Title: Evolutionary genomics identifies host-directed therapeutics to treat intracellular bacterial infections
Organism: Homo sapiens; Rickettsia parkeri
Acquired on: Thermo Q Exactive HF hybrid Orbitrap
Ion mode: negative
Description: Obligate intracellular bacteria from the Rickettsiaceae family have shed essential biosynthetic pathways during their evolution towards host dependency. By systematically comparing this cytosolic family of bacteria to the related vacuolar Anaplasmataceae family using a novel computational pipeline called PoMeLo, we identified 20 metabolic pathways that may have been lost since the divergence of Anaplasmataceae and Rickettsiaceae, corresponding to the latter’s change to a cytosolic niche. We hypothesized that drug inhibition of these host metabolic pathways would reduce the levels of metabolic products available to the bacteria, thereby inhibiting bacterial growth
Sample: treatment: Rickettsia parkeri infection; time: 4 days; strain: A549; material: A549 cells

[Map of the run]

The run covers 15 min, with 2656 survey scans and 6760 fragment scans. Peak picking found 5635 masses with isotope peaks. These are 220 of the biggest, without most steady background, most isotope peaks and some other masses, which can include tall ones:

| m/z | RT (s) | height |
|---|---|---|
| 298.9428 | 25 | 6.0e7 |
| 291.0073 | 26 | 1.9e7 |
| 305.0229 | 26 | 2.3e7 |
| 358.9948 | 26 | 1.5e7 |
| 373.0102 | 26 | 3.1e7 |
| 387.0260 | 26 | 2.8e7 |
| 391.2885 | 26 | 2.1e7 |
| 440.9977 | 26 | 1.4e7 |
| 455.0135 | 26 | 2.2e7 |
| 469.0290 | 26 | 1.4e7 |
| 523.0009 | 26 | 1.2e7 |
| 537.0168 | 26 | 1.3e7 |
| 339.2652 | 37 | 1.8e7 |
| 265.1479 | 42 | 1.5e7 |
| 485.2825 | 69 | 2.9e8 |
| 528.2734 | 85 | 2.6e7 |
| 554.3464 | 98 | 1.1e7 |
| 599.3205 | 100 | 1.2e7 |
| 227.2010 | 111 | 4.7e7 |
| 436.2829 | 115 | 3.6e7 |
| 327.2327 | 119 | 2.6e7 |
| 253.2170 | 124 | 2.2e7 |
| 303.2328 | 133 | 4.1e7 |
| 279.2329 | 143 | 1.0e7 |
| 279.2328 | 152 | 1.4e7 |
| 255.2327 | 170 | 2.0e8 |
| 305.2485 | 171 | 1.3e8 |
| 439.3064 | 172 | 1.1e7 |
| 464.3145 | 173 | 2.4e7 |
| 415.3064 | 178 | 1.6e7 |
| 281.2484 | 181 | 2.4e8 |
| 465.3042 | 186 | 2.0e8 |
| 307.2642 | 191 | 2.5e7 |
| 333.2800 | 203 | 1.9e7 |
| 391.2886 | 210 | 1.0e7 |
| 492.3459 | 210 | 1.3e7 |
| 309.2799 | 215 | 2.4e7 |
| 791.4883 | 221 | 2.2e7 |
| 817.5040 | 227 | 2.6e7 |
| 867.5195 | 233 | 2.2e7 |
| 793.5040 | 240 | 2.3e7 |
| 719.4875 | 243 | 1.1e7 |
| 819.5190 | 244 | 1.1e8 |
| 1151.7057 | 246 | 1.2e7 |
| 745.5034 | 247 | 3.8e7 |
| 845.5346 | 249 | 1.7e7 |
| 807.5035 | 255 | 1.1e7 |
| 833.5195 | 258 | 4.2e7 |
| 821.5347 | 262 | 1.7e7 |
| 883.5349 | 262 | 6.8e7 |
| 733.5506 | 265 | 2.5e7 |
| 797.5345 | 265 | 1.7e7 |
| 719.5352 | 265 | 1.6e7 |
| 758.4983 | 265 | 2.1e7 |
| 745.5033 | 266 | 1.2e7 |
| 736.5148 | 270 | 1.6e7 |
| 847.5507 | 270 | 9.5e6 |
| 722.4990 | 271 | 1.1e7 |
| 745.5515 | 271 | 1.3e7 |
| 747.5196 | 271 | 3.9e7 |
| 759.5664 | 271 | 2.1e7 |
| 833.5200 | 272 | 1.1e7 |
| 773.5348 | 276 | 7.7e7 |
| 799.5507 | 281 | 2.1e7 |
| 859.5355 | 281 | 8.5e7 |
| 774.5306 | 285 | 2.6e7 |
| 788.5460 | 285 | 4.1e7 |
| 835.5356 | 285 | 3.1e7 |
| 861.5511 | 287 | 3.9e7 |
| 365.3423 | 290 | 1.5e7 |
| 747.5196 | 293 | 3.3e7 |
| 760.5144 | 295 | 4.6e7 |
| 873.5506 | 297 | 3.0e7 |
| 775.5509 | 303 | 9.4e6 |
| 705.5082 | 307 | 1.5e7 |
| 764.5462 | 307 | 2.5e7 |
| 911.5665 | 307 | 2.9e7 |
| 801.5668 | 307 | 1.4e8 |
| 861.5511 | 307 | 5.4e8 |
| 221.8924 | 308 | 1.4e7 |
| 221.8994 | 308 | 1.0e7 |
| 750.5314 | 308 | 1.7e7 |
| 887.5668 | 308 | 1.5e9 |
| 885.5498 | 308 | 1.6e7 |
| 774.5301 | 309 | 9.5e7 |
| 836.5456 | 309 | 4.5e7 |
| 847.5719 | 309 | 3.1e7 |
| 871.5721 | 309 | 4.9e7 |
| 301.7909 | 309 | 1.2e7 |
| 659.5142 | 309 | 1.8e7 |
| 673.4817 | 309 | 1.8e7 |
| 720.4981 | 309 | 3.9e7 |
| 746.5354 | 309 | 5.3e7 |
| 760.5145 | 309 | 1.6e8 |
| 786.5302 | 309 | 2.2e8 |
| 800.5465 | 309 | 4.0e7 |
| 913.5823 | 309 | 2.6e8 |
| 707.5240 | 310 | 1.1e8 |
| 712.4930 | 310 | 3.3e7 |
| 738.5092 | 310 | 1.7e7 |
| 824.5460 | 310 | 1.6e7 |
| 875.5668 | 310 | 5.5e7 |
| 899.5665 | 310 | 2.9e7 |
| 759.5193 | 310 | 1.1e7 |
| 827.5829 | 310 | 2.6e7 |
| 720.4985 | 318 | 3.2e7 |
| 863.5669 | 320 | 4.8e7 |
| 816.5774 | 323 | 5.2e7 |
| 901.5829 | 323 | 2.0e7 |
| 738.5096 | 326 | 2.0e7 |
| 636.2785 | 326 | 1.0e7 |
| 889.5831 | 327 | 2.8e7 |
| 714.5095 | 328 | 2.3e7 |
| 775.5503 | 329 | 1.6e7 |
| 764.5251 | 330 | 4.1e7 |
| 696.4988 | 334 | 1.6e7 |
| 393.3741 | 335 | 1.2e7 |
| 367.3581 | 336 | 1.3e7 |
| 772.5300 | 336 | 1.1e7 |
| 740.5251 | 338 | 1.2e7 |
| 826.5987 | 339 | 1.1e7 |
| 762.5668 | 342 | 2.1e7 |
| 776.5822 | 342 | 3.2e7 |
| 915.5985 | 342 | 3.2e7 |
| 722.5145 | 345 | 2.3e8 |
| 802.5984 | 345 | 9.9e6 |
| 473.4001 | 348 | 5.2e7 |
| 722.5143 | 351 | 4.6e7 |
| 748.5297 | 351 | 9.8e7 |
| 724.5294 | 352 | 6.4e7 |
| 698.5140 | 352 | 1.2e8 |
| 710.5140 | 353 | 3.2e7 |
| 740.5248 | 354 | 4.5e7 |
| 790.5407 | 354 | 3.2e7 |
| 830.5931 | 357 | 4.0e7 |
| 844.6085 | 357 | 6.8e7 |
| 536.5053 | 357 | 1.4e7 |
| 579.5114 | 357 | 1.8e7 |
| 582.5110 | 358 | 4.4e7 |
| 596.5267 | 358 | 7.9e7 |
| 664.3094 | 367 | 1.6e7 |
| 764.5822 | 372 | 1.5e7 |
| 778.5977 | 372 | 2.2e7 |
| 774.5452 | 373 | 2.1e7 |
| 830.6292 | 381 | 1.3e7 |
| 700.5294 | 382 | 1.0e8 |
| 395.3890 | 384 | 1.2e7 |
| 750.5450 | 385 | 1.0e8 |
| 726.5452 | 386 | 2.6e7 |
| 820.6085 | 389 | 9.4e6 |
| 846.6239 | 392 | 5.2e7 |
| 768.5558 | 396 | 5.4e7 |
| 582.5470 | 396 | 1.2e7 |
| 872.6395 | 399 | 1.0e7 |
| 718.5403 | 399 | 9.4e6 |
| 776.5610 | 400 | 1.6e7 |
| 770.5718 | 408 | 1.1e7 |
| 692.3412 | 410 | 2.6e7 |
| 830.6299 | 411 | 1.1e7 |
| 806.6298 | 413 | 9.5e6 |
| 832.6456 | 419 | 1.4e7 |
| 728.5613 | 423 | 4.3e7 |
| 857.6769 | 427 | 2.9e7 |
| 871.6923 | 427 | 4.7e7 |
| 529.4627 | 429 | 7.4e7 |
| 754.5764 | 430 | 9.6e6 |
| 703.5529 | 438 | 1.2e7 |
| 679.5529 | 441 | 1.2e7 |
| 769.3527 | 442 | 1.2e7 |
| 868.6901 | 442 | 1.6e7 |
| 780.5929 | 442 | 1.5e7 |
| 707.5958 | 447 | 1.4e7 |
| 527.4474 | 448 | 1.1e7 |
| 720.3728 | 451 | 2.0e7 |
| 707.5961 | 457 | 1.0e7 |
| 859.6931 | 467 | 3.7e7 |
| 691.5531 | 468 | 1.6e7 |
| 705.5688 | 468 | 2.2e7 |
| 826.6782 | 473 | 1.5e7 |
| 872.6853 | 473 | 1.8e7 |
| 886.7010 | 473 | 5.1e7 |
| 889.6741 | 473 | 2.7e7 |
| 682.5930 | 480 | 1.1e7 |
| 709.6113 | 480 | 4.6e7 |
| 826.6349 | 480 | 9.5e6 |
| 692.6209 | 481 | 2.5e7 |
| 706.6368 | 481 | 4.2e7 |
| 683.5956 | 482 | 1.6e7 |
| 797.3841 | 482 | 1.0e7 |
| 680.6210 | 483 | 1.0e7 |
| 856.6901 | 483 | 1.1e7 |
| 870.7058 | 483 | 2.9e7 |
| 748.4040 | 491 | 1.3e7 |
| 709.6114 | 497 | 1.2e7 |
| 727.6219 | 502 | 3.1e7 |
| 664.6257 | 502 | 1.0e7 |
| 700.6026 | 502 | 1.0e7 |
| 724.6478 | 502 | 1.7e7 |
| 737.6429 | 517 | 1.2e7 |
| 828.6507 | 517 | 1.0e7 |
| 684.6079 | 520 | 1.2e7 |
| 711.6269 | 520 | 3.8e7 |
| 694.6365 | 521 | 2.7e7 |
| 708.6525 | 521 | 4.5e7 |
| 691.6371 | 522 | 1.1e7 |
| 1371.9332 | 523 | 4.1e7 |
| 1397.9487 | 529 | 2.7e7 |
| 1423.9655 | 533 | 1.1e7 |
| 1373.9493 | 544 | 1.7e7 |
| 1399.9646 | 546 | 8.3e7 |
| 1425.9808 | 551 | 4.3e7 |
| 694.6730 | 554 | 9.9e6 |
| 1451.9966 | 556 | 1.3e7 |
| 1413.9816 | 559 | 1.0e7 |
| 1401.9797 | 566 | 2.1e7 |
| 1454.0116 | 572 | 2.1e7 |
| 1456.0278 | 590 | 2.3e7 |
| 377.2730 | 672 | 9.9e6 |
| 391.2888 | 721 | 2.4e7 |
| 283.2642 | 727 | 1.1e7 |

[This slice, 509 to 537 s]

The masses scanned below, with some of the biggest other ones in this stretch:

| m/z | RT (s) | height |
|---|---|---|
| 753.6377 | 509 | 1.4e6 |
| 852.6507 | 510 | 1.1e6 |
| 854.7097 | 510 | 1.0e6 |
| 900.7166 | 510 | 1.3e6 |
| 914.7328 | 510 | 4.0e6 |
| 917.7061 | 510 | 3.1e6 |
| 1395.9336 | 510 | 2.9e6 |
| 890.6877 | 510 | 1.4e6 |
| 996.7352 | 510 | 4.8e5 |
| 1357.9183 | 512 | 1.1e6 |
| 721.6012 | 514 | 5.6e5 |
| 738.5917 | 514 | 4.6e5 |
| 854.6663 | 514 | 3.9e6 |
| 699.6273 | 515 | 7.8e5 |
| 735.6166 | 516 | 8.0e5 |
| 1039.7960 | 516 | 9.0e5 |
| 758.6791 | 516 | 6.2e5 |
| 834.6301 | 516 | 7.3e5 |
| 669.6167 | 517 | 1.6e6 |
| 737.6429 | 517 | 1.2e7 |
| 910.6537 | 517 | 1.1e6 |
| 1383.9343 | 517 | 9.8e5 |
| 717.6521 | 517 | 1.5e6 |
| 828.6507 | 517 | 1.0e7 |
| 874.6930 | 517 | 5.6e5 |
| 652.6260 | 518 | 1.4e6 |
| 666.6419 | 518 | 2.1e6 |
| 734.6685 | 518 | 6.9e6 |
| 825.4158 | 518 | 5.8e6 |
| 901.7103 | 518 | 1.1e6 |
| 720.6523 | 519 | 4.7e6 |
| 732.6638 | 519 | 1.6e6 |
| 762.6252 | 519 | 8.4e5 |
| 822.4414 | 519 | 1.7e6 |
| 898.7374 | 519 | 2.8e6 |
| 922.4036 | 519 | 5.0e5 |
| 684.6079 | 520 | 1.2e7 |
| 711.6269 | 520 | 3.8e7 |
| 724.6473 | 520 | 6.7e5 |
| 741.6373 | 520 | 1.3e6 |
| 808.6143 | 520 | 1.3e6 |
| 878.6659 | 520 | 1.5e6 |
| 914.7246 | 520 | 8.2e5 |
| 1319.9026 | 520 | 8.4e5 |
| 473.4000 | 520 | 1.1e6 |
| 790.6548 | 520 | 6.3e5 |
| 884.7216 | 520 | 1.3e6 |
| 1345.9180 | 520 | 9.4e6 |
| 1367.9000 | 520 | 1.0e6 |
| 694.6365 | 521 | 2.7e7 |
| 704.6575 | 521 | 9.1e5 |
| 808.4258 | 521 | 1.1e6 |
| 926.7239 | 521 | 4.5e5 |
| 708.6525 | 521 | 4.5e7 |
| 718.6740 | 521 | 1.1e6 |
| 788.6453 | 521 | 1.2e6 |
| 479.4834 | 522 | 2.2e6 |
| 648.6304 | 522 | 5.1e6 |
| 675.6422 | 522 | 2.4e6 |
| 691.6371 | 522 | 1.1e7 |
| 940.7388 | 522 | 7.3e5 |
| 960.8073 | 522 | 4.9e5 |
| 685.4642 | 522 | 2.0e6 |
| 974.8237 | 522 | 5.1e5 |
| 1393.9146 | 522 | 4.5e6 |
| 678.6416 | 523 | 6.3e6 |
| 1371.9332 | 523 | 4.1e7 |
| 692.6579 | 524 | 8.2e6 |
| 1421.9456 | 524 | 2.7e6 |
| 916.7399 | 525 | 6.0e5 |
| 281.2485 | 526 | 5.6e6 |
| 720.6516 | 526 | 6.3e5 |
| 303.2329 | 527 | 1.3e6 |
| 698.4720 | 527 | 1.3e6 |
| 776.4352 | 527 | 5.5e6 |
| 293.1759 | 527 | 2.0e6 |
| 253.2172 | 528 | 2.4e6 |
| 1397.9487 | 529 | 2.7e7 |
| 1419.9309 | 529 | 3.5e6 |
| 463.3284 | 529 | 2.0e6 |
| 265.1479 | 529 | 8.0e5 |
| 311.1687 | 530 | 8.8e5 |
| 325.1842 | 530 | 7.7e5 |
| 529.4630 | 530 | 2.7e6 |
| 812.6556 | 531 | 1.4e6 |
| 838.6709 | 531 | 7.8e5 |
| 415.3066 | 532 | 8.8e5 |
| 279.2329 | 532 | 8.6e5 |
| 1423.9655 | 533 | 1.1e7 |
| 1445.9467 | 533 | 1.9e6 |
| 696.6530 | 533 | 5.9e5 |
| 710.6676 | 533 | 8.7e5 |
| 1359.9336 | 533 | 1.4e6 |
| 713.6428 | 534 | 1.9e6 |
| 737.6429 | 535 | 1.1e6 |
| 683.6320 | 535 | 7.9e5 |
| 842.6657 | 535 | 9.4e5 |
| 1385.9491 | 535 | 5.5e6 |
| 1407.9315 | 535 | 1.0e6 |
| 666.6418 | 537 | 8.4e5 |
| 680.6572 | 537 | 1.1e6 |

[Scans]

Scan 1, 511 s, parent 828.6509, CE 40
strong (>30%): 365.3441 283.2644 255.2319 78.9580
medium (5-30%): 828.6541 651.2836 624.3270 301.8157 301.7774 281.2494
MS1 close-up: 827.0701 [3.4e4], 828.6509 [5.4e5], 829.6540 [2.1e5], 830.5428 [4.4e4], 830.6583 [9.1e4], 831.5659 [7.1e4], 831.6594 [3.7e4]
The ion is C47H91NO8P-. A better scan would help confirm this.

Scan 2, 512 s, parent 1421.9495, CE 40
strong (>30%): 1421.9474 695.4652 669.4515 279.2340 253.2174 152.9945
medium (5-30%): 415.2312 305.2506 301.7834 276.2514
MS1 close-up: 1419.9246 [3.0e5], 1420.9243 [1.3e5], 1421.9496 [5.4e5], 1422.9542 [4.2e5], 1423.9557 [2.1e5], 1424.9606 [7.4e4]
Ion formula probably C79H139O17P2-. A better scan would help confirm this.

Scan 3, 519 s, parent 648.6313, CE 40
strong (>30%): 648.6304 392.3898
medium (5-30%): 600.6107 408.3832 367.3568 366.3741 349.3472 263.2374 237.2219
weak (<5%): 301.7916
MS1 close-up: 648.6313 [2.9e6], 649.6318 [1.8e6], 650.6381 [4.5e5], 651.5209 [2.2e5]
C42H83NO3, [M-H]-: Cer 42:1;O2 or an isomer (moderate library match).
Annotated peaks:
- m/z 237.2219 C16H29O-
- m/z 263.2374 C18H31O-
- m/z 349.3472 C24H45O-
- m/z 366.3741 C24H48NO-
- m/z 367.3568 C24H47O2-
- m/z 392.3898 C26H50NO-
- m/z 408.3832 C26H50NO2-
- m/z 648.6304 C42H82NO3- (precursor)

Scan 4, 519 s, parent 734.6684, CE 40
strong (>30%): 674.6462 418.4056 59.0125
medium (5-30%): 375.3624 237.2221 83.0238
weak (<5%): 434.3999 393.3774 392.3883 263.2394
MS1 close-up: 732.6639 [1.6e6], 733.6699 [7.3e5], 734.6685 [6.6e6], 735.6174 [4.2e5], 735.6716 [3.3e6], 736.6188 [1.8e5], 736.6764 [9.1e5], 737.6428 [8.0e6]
The ion is C46H88NO5-.
Annotated peaks:
- m/z 237.2221 C16H29O-
- m/z 375.3624 C26H47O-
- m/z 392.3883 C26H50NO-
- m/z 418.4056 C28H52NO-
- m/z 674.6462 C44H84NO3- loss of C2H4O2

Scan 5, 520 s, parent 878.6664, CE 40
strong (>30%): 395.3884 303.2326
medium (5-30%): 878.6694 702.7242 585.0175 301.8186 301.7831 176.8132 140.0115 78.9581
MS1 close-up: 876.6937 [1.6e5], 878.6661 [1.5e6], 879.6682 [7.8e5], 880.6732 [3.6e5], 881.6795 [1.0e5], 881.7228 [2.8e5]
Lipid: PE 20:4_26:0 (C51H94NO8P, [M-H]-). Chain lengths come from the fragments; sn-positions and double-bond positions are open.
Annotated peaks:
- m/z 78.9581 O3P-
- m/z 140.0115 C2H7NO4P-
- m/z 303.2326 C20H31O2-
- m/z 395.3884 C26H51O2-
- m/z 878.6694 C51H93NO8P- (precursor)

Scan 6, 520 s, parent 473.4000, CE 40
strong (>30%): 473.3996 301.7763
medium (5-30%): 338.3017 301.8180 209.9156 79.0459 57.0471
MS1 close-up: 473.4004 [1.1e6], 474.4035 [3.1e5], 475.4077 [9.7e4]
Ion formula probably C31H53O3-. A better scan would help confirm this.

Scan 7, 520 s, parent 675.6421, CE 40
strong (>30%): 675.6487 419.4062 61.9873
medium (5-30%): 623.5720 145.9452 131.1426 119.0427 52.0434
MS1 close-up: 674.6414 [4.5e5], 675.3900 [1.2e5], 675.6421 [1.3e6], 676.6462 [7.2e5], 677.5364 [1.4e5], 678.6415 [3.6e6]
Reads as inorganic or metal-containing ion. A better scan would help confirm this.

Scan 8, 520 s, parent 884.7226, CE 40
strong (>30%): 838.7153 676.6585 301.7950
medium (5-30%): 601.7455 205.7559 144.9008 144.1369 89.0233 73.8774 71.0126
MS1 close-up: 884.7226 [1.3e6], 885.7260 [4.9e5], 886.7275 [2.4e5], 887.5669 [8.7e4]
Ion formula probably C51H98NO10-. A better scan would help confirm this.
Annotated peaks:
- m/z 89.0233 C3H5O3-
- m/z 676.6585 C44H86NO3-
- m/z 838.7153 C50H96NO8- loss of CH2O2

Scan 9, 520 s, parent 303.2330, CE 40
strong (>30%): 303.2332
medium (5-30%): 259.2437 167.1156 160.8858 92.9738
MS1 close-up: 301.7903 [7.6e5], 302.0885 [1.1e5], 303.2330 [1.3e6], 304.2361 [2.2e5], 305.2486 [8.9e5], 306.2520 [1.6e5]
Ion formula probably C20H31O2-. Possibly formed in the source.

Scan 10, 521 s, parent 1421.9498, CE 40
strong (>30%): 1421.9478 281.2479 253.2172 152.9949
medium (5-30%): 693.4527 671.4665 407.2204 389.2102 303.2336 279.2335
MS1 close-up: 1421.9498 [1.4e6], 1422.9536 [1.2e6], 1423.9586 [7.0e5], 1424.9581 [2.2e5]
Ion formula probably C79H139O17P2-. Likely class: Glycerophospholipids. A better scan would help confirm this.
Annotated peaks:
- m/z 152.9949 C3H6O5P-
- m/z 253.2172 C16H29O2-
- m/z 281.2479 C18H33O2-
- m/z 407.2204 C19H36O7P-
- m/z 1421.9478 C79H139O17P2- (precursor)

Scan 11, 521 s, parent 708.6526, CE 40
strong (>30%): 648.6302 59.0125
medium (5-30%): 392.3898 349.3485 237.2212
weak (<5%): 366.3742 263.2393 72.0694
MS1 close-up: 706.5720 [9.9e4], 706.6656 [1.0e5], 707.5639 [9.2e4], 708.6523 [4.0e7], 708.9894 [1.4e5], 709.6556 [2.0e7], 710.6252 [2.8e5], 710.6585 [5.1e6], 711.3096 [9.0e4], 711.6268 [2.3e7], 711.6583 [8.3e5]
Comes out with scan 3, and the two masses fit one molecule, C42H83NO3, as [M-H]- there and [M+CH3COO]- here. So this ion is probably C44H86NO5-.
Annotated peaks:
- m/z 237.2212 C16H29O-
- m/z 392.3898 C26H50NO-
- m/z 648.6302 C42H82NO3- loss of C2H4O2

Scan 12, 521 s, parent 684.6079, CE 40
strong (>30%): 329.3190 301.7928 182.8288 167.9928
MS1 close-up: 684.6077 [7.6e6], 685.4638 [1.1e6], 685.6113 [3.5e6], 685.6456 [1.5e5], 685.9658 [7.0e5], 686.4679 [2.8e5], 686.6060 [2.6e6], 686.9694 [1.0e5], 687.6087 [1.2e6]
The ion is C42H83ClNO3-. Another ion of the same compound would help confirm this. Some main peaks are unassigned, so the spectrum may be mixed.

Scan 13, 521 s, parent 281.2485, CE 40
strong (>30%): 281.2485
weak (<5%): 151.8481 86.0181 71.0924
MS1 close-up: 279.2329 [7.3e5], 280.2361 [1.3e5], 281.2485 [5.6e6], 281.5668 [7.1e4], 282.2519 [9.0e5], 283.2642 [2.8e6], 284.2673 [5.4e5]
Ion formula probably C18H33O2-. Possibly formed in the source.

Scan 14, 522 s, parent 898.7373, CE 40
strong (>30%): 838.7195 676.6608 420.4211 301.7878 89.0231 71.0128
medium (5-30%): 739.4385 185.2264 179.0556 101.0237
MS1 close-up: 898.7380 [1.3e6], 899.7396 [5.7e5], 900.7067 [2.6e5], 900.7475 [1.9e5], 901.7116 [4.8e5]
C52H100NO10-; most likely C50H97NO8 as [M+CH3COO]-. No structure assigned.

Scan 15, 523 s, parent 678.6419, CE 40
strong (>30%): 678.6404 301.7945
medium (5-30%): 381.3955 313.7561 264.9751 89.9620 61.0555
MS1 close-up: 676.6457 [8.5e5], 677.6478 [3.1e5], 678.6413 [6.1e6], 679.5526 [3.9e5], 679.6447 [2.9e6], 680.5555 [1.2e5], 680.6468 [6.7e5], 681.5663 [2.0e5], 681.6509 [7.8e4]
Reads as inorganic or metal-containing ion.

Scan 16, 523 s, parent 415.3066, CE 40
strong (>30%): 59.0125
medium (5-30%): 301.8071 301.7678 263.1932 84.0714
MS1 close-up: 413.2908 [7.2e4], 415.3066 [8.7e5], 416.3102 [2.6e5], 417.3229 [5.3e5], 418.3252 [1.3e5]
Ion formula probably C23H43O6-. A better scan would help confirm this.

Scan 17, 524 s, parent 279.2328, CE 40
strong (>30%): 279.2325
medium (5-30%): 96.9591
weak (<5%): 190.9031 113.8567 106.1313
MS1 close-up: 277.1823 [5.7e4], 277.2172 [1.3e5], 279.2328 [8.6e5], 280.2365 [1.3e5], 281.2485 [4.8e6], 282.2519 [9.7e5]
Ion formula probably C18H31O2-. Possibly formed in the source.

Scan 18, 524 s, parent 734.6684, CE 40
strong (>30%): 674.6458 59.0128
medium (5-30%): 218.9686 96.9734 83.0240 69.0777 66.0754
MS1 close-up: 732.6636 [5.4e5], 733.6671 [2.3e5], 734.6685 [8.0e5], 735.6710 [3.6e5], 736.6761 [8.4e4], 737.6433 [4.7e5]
Ion formula probably C46H88NO5-.
Annotated peaks:
- m/z 59.0128 C2H3O2-
- m/z 674.6458 C44H84NO3- loss of C2H4O2

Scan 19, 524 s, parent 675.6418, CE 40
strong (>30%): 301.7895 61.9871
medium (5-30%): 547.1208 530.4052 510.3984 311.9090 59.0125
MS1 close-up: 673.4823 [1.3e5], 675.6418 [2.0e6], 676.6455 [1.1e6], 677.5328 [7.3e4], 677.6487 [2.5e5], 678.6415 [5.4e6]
Reads as inorganic or metal-containing ion. A better scan would help confirm this.

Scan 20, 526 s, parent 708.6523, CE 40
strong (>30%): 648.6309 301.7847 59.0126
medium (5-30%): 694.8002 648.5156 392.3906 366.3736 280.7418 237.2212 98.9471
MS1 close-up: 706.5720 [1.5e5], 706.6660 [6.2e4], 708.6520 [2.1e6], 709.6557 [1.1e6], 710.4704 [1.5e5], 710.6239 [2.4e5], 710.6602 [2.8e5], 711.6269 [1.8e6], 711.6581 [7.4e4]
Comes out with scan 3, and together they fit one molecule, C42H83NO3, as [M-H]- there and [M+CH3COO]- here. The ion is then C44H86NO5-.

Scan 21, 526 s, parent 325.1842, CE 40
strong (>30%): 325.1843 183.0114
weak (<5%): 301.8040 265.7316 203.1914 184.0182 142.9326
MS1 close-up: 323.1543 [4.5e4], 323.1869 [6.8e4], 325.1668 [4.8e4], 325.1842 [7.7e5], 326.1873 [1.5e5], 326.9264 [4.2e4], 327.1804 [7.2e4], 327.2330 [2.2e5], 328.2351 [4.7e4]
Tentatively Dodecylbenzenesulfonic acid, CCCCCCCCCCCCc1ccc(S(=O)(=O)O)cc1 or a related isomer (C18H30O3S, [M-H]-). Likely class: Benzene and substituted derivatives.
Annotated peaks:
- m/z 183.0114 C8H7O3S-
- m/z 325.1843 C18H29O3S- (precursor)

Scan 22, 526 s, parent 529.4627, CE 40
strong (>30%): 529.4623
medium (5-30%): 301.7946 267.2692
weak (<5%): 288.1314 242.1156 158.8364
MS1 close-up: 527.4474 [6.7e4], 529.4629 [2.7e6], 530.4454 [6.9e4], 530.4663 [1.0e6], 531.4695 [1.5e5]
Ion formula probably C35H61O3-. A better scan would help confirm this.

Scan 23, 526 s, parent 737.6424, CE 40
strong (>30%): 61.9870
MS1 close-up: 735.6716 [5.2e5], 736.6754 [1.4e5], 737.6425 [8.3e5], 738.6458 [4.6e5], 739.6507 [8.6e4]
Elutes with scan 4, and together they fit one molecule, C44H85NO3, as [M+CH3COO]- there and [M+NO3]- here. The ion is then C44H85N2O6-.

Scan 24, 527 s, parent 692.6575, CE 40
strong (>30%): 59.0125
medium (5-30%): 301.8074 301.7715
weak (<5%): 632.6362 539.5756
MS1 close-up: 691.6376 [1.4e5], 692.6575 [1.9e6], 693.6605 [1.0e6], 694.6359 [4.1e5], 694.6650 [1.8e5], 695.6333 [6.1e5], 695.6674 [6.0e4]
Ion formula probably C44H86NO4-. Another ion of the same compound would help confirm this.

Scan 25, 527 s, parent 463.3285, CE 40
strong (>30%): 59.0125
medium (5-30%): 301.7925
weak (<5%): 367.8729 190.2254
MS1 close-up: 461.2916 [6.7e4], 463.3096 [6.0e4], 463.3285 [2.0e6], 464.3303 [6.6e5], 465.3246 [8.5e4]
Ion formula probably C24H47O8-.

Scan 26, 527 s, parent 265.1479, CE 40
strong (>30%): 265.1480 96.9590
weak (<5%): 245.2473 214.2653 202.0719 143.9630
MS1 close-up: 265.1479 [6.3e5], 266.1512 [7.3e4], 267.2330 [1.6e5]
Ion formula probably C12H25O4S-.
Annotated peaks:
- m/z 96.9590 HO4S-
- m/z 265.1480 C12H25O4S- (precursor)

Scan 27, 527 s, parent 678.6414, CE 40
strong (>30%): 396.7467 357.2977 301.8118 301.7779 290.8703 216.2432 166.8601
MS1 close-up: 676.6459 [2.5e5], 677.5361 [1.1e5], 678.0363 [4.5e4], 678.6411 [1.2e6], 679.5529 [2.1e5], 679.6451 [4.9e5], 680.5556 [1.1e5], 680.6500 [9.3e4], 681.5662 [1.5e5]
Reads as inorganic or metal-containing ion.

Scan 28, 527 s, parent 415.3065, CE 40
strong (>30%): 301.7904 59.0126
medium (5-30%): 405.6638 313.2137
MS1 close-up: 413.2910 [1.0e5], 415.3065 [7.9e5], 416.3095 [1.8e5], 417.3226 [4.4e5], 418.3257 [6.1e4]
Ion formula probably C23H43O6-. A better scan would help confirm this.

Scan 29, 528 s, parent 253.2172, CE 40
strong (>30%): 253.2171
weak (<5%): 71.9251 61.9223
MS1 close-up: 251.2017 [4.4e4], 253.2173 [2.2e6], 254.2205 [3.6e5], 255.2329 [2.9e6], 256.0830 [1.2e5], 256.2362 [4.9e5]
Ion formula probably C16H29O2-. A better scan would help confirm this.

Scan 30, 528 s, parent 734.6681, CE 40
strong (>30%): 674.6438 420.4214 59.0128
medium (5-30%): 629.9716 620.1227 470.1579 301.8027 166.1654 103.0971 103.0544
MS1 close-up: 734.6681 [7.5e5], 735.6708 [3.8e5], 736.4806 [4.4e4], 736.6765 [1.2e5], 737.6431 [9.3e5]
C46H88NO5-; most likely C44H85NO3 as [M+CH3COO]-. No structure assigned.
Annotated peaks:
- m/z 59.0128 C2H3O2-
- m/z 103.0544 C8H7-
- m/z 420.4214 C28H54NO-
- m/z 674.6438 C44H84NO3- loss of C2H4O2

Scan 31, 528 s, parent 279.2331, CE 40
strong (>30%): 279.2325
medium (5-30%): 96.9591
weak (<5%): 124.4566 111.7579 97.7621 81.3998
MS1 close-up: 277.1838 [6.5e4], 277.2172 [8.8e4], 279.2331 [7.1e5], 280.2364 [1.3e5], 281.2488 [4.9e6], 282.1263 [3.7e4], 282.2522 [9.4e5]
Ion formula probably C18H31O2-. A better scan would help confirm this.

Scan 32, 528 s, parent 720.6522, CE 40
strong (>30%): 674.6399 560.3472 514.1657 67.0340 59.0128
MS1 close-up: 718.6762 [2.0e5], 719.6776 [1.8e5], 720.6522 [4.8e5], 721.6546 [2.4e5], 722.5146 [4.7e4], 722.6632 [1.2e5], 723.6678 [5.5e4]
Ion formula probably C45H86NO5-. Some main peaks are unassigned, so the spectrum may be mixed.

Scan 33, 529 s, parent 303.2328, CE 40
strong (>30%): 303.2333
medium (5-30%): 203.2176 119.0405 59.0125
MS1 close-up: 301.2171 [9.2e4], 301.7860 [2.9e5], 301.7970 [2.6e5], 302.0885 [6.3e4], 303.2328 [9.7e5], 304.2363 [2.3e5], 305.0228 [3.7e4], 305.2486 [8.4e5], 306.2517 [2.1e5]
Ion formula probably C20H31O2-. A better scan would help confirm this.

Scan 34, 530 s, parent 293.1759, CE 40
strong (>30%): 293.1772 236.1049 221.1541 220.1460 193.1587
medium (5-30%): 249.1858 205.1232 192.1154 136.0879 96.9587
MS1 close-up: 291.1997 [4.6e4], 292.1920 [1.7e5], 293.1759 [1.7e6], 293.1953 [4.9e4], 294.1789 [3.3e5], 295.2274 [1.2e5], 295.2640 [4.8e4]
Precursor loses CO2 to 249.1858. Ranked ion formulas (unconfirmed): C17H25O4-, score 0.88. Assuming C17H25O4-: fragments: 249.1858 C16H25O2-, 221.1541 C14H21O2-, 205.1232 C13H17O2-, 193.1587 C13H21O-. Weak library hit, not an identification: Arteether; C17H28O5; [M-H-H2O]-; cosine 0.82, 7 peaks.

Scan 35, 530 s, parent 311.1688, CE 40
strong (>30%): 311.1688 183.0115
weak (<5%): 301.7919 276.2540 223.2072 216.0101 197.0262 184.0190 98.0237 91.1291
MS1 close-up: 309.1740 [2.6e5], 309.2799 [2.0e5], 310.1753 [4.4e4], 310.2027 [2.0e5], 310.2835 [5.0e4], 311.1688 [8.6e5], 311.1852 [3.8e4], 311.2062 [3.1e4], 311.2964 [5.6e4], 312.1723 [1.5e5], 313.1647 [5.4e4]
C17H27O3S-; most likely C17H28O3S as [M-H]-. No structure assigned. A better scan would help confirm this.
Possible structures for C17H28O3S [M-H]- (probability):
- 4-undecan-3-ylbenzenesulfonic acid, CCCCCCCCC(CC)c1ccc(S(=O)(=O)O)cc1 (21%)
- C11-LAS, CCCCCCC(CCCC)c1ccc(S(=O)(=O)O)cc1 (18%)
- 4-undecylbenzenesulfonic acid, CCCCCCCCCCCc1ccc(S(=O)(=O)O)cc1 (11%)
- 4-undecan-2-ylbenzenesulfonic acid, CCCCCCCCCC(C)c1ccc(S(=O)(=O)O)cc1 (4%)
- none of these (46%)
Annotated peaks:
- m/z 183.0115 C8H7O3S-
- m/z 223.2072 C15H27O- loss of C2O2S
- m/z 311.1688 C17H27O3S- (precursor)

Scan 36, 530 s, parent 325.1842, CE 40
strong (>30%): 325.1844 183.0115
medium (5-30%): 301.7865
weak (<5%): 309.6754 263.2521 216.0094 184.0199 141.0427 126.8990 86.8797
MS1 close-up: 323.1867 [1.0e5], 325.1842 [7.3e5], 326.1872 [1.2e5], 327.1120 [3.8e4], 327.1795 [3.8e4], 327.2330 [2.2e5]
C18H29O3S-; most likely C18H30O3S as [M-H]-. No structure assigned.
Possible structures for C18H30O3S [M-H]- (probability):
- 4-dodecan-3-ylbenzenesulfonic acid, CCCCCCCCCC(CC)c1ccc(S(=O)(=O)O)cc1 (10%)
- 4-dodecan-2-ylbenzenesulfonic acid, CCCCCCCCCCC(C)c1ccc(S(=O)(=O)O)cc1 (8%)
- 4-dodecan-5-ylbenzenesulfonic acid, CCCCCCCC(CCCC)c1ccc(S(=O)(=O)O)cc1 (4%)
- 4-dodecan-4-ylbenzenesulfonic acid, CCCCCCCCC(CCC)c1ccc(S(=O)(=O)O)cc1 (4%)
- 4-dodecan-6-ylbenzenesulfonic acid, CCCCCCC(CCCCC)c1ccc(S(=O)(=O)O)cc1 (3%)
- none of these (71%)
Annotated peaks:
- m/z 183.0115 C8H7O3S-
- m/z 325.1844 C18H29O3S- (precursor)

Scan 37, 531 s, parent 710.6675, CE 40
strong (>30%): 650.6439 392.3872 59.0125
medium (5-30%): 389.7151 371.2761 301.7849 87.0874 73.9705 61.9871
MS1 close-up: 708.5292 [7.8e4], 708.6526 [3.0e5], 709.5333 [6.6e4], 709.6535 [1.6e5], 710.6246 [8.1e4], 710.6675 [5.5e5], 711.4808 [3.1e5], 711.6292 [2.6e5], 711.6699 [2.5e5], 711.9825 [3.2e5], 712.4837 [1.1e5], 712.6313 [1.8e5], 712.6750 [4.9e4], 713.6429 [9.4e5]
The ion is C44H88NO5-.

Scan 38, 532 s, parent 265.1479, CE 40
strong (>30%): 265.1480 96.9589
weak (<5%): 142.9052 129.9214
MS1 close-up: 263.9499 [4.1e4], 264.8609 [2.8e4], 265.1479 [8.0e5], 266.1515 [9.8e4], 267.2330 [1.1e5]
Ion formula probably C12H25O4S-.

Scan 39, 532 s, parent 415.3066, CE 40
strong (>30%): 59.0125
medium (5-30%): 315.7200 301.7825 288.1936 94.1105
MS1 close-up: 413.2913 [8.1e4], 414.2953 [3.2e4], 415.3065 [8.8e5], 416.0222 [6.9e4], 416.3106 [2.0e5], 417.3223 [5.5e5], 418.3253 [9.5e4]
Ion formula probably C23H43O6-.

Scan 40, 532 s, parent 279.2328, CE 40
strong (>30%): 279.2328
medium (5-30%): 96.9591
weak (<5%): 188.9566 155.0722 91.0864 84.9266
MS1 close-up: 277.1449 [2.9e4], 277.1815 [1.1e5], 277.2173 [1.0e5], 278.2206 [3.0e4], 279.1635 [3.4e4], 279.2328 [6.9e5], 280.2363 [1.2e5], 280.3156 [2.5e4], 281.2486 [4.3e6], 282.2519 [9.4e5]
Ion formula probably C18H31O2-. Possibly formed in the source.

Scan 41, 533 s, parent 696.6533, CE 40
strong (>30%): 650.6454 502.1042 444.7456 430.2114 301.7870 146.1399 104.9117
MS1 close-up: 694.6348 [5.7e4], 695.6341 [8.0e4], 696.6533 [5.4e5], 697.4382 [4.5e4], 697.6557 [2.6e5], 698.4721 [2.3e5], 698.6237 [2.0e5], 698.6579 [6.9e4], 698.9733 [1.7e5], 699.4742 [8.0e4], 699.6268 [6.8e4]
Appears at about the same time as scan 37, and the two masses fit one molecule, C42H85NO3, as [M+CH3COO]- there and [M+HCOO]- here. The ion is then C43H86NO5-.

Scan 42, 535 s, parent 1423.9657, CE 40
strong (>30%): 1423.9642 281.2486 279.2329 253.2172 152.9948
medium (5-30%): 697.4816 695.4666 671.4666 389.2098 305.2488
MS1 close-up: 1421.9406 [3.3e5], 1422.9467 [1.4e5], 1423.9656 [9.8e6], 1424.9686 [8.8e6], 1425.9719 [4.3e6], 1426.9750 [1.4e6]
Ion formula probably C79H141O17P2-.
Annotated peaks:
- m/z 152.9948 C3H6O5P-
- m/z 253.2172 C16H29O2-
- m/z 279.2329 C18H31O2-
- m/z 281.2486 C18H33O2-
- m/z 305.2488 C20H33O2-
- m/z 389.2098 C19H34O6P-
- m/z 1423.9642 C79H141O17P2- (precursor)

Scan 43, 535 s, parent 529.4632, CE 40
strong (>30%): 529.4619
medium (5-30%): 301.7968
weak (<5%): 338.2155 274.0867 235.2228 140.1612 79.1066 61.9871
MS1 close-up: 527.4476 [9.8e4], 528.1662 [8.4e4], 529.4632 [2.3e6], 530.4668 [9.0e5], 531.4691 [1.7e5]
Ion formula probably C35H61O3-. A better scan would help confirm this.

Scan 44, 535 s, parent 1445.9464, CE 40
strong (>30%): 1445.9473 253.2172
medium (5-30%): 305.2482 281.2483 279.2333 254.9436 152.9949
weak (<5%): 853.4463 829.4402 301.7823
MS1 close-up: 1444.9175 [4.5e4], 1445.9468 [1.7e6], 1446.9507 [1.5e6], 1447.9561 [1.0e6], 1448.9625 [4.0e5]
Ion formula probably C79H140NaO17P2-. Another ion of the same compound would help confirm this.
Annotated peaks:
- m/z 253.2172 C16H29O2-
- m/z 254.9436 C3H6NaO8P2-
- m/z 279.2333 C18H31O2-
- m/z 281.2483 C18H33O2-
- m/z 305.2482 C20H33O2-
- m/z 1445.9473 C79H140NaO17P2- (precursor)

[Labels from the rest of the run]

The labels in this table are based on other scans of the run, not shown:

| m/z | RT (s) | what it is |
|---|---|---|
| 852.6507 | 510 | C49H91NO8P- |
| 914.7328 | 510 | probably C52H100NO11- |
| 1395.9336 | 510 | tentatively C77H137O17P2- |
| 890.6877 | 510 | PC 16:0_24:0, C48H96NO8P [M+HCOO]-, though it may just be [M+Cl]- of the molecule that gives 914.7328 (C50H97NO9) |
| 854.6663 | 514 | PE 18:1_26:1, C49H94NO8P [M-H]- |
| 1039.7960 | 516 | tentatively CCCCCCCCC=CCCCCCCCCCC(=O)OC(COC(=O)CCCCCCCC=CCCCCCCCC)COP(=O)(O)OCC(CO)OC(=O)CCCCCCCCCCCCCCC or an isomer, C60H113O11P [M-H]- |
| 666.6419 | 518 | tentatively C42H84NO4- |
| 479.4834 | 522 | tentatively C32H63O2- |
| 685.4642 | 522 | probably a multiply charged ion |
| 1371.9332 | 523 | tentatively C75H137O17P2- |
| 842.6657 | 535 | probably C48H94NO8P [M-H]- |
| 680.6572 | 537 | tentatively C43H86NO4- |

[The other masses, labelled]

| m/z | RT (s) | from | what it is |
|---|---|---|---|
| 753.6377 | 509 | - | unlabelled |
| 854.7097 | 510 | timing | probably [M-H]- of the molecule that gives 914.7328 (C50H97NO9) |
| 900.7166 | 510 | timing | probably [M+HCOO]- of the molecule that gives 914.7328 (C50H97NO9) |
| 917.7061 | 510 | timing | probably [M+NO3]- of the molecule that gives 914.7328 (C50H97NO9) |
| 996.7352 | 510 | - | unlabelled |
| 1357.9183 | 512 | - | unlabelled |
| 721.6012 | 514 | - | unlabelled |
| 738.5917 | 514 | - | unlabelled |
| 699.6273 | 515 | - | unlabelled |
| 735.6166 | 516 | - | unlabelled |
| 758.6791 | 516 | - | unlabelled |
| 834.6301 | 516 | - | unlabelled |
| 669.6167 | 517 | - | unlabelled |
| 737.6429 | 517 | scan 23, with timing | probably [M+NO3]- of the molecule that gives 734.6685 (C44H85NO3) |
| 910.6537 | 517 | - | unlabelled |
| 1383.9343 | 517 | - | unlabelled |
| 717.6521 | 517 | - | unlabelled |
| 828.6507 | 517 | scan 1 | probably C47H91NO8P- |
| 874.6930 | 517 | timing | probably [M+Cl]- of the molecule that gives 898.7374 (C50H97NO8) |
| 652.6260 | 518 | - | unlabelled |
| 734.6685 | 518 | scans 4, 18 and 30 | probably C44H85NO3 [M+CH3COO]- |
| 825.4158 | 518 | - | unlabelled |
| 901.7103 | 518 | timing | probably [M+NO3]- of the molecule that gives 898.7374 (C50H97NO8) |
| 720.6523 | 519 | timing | probably [M+HCOO]- of the molecule that gives 734.6685 (C44H85NO3) |
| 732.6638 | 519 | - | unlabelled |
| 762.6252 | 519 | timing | probably [M+CF3COO]- of the molecule that gives 684.6079 (C42H83NO3) |
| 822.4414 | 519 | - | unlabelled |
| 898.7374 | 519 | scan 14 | probably C50H97NO8 [M+CH3COO]- |
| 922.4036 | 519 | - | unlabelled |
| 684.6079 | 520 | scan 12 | probably C42H83ClNO3- (the spectrum may be mixed), which with 711.6269 and 762.6252 fits [M+Cl]- of C42H83NO3 |
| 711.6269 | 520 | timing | probably [M+NO3]- of the molecule that gives 684.6079 (C42H83NO3) |
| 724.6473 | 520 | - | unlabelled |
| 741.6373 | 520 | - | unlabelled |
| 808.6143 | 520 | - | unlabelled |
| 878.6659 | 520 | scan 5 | PE 20:4_26:0, C51H94NO8P [M-H]- |
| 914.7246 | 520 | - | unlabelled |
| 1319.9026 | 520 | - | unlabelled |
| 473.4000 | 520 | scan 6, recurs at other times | tentatively C31H53O3- (perhaps background, or a peak's tail) |
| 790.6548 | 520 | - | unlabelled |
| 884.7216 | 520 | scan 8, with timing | probably [M+HCOO]- of the molecule that gives 898.7374 (C50H97NO8) |
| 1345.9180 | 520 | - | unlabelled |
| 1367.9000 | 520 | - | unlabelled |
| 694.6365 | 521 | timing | probably [M+HCOO]- of the molecule that gives 648.6304 (tentatively Cer 42:1;O2 or an isomer) |
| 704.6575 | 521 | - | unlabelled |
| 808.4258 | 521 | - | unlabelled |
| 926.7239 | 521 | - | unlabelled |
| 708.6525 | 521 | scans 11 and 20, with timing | probably [M+CH3COO]- of the molecule that gives 648.6304 (tentatively Cer 42:1;O2 or an isomer) |
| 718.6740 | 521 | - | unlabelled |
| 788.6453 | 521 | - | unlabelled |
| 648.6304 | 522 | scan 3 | tentatively Cer 42:1;O2 or an isomer, C42H83NO3 [M-H]- |
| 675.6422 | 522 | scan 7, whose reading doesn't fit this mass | unlabelled |
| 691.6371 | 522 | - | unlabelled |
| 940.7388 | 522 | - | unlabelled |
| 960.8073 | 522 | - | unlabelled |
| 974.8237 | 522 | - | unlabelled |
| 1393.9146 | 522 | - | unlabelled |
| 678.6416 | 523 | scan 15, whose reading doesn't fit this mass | unlabelled |
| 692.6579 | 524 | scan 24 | tentatively C44H86NO4- |
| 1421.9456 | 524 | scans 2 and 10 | tentatively C79H139O17P2- |
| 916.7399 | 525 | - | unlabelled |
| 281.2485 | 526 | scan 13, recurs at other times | tentatively C18H33O2- (perhaps background, or a peak's tail) |
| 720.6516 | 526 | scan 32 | tentatively C45H86NO5- (the spectrum may be mixed) |
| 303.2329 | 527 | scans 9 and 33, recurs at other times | tentatively C20H31O2- (perhaps background, or a peak's tail) |
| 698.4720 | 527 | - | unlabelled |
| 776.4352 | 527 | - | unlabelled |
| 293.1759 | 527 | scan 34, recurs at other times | unlabelled (perhaps background, or a peak's tail) |
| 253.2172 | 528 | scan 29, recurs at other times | tentatively C16H29O2- (perhaps background, or a peak's tail) |
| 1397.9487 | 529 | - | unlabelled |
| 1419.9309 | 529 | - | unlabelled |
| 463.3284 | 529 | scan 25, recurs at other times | tentatively C24H47O8- (perhaps background, or a peak's tail) |
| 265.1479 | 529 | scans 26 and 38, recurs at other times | tentatively C12H25O4S- (perhaps background, or a peak's tail) |
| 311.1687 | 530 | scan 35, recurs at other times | probably C17H28O3S [M-H]- (perhaps background, or a peak's tail) |
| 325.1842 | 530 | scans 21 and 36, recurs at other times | tentatively Dodecylbenzenesulfonic acid or an isomer, C18H30O3S [M-H]-, usually a lab contaminant (perhaps background, or a peak's tail) |
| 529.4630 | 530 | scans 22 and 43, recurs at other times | tentatively C35H61O3- (perhaps background, or a peak's tail) |
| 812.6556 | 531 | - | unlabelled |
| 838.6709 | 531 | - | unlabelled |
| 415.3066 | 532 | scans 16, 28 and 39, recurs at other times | tentatively C23H43O6- (perhaps background, or a peak's tail) |
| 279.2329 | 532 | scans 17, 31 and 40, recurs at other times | tentatively C18H31O2- (perhaps background, or a peak's tail) |
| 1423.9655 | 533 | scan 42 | tentatively C79H141O17P2- |
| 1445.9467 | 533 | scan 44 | tentatively C79H140NaO17P2- |
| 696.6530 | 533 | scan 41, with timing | probably [M+HCOO]- of the molecule that gives 710.6676 (C42H85NO3) |
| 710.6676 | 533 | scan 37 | probably C44H88NO5-, which with 696.6530 and 713.6428 fits [M+CH3COO]- of C42H85NO3 |
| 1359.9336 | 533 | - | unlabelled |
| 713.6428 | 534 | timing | probably [M+NO3]- of the molecule that gives 710.6676 (C42H85NO3) |
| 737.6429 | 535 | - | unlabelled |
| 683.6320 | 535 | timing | probably [M+NO3]- of the molecule that gives 680.6572 (tentatively C41H83NO2) |
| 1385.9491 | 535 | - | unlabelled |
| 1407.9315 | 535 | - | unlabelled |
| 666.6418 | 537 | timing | probably [M+HCOO]- of the molecule that gives 680.6572 (tentatively C41H83NO2) |

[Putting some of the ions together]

- At 510 s, 4 masses probably come from one molecule, C50H97NO9: 914.7328 [M+CH3COO]-, 854.7097 [M-H]-, 900.7166 [M+HCOO]- and 917.7061 [M+NO3]-.
- At 518 s, 3 masses probably come from one molecule, C44H85NO3: 734.6685 [M+CH3COO]-, 720.6523 [M+HCOO]- and 737.6429 [M+NO3]-.
- At 519 s, 4 masses probably come from one molecule, C50H97NO8: 898.7374 [M+CH3COO]-, 884.7216 [M+HCOO]-, 874.6930 [M+Cl]- and 901.7103 [M+NO3]-.
- At 520 s, 3 masses probably come from one molecule, C42H83NO3: 684.6079 [M+Cl]-, 711.6269 [M+NO3]- and 762.6252 [M+CF3COO]-.
- At 522 s, 3 masses probably come from one molecule, tentatively Cer 42:1;O2 or an isomer (C42H83NO3): 648.6304 [M-H]-, 694.6365 [M+HCOO]- and 708.6525 [M+CH3COO]-.
- At 533 s, 3 masses probably come from one molecule, C42H85NO3: 710.6676 [M+CH3COO]-, 696.6530 [M+HCOO]- and 713.6428 [M+NO3]-.
- At 537 s, 3 masses probably come from one molecule, C41H83NO2: 680.6572 [M+CH3COO]-, 666.6418 [M+HCOO]- and 683.6320 [M+NO3]-.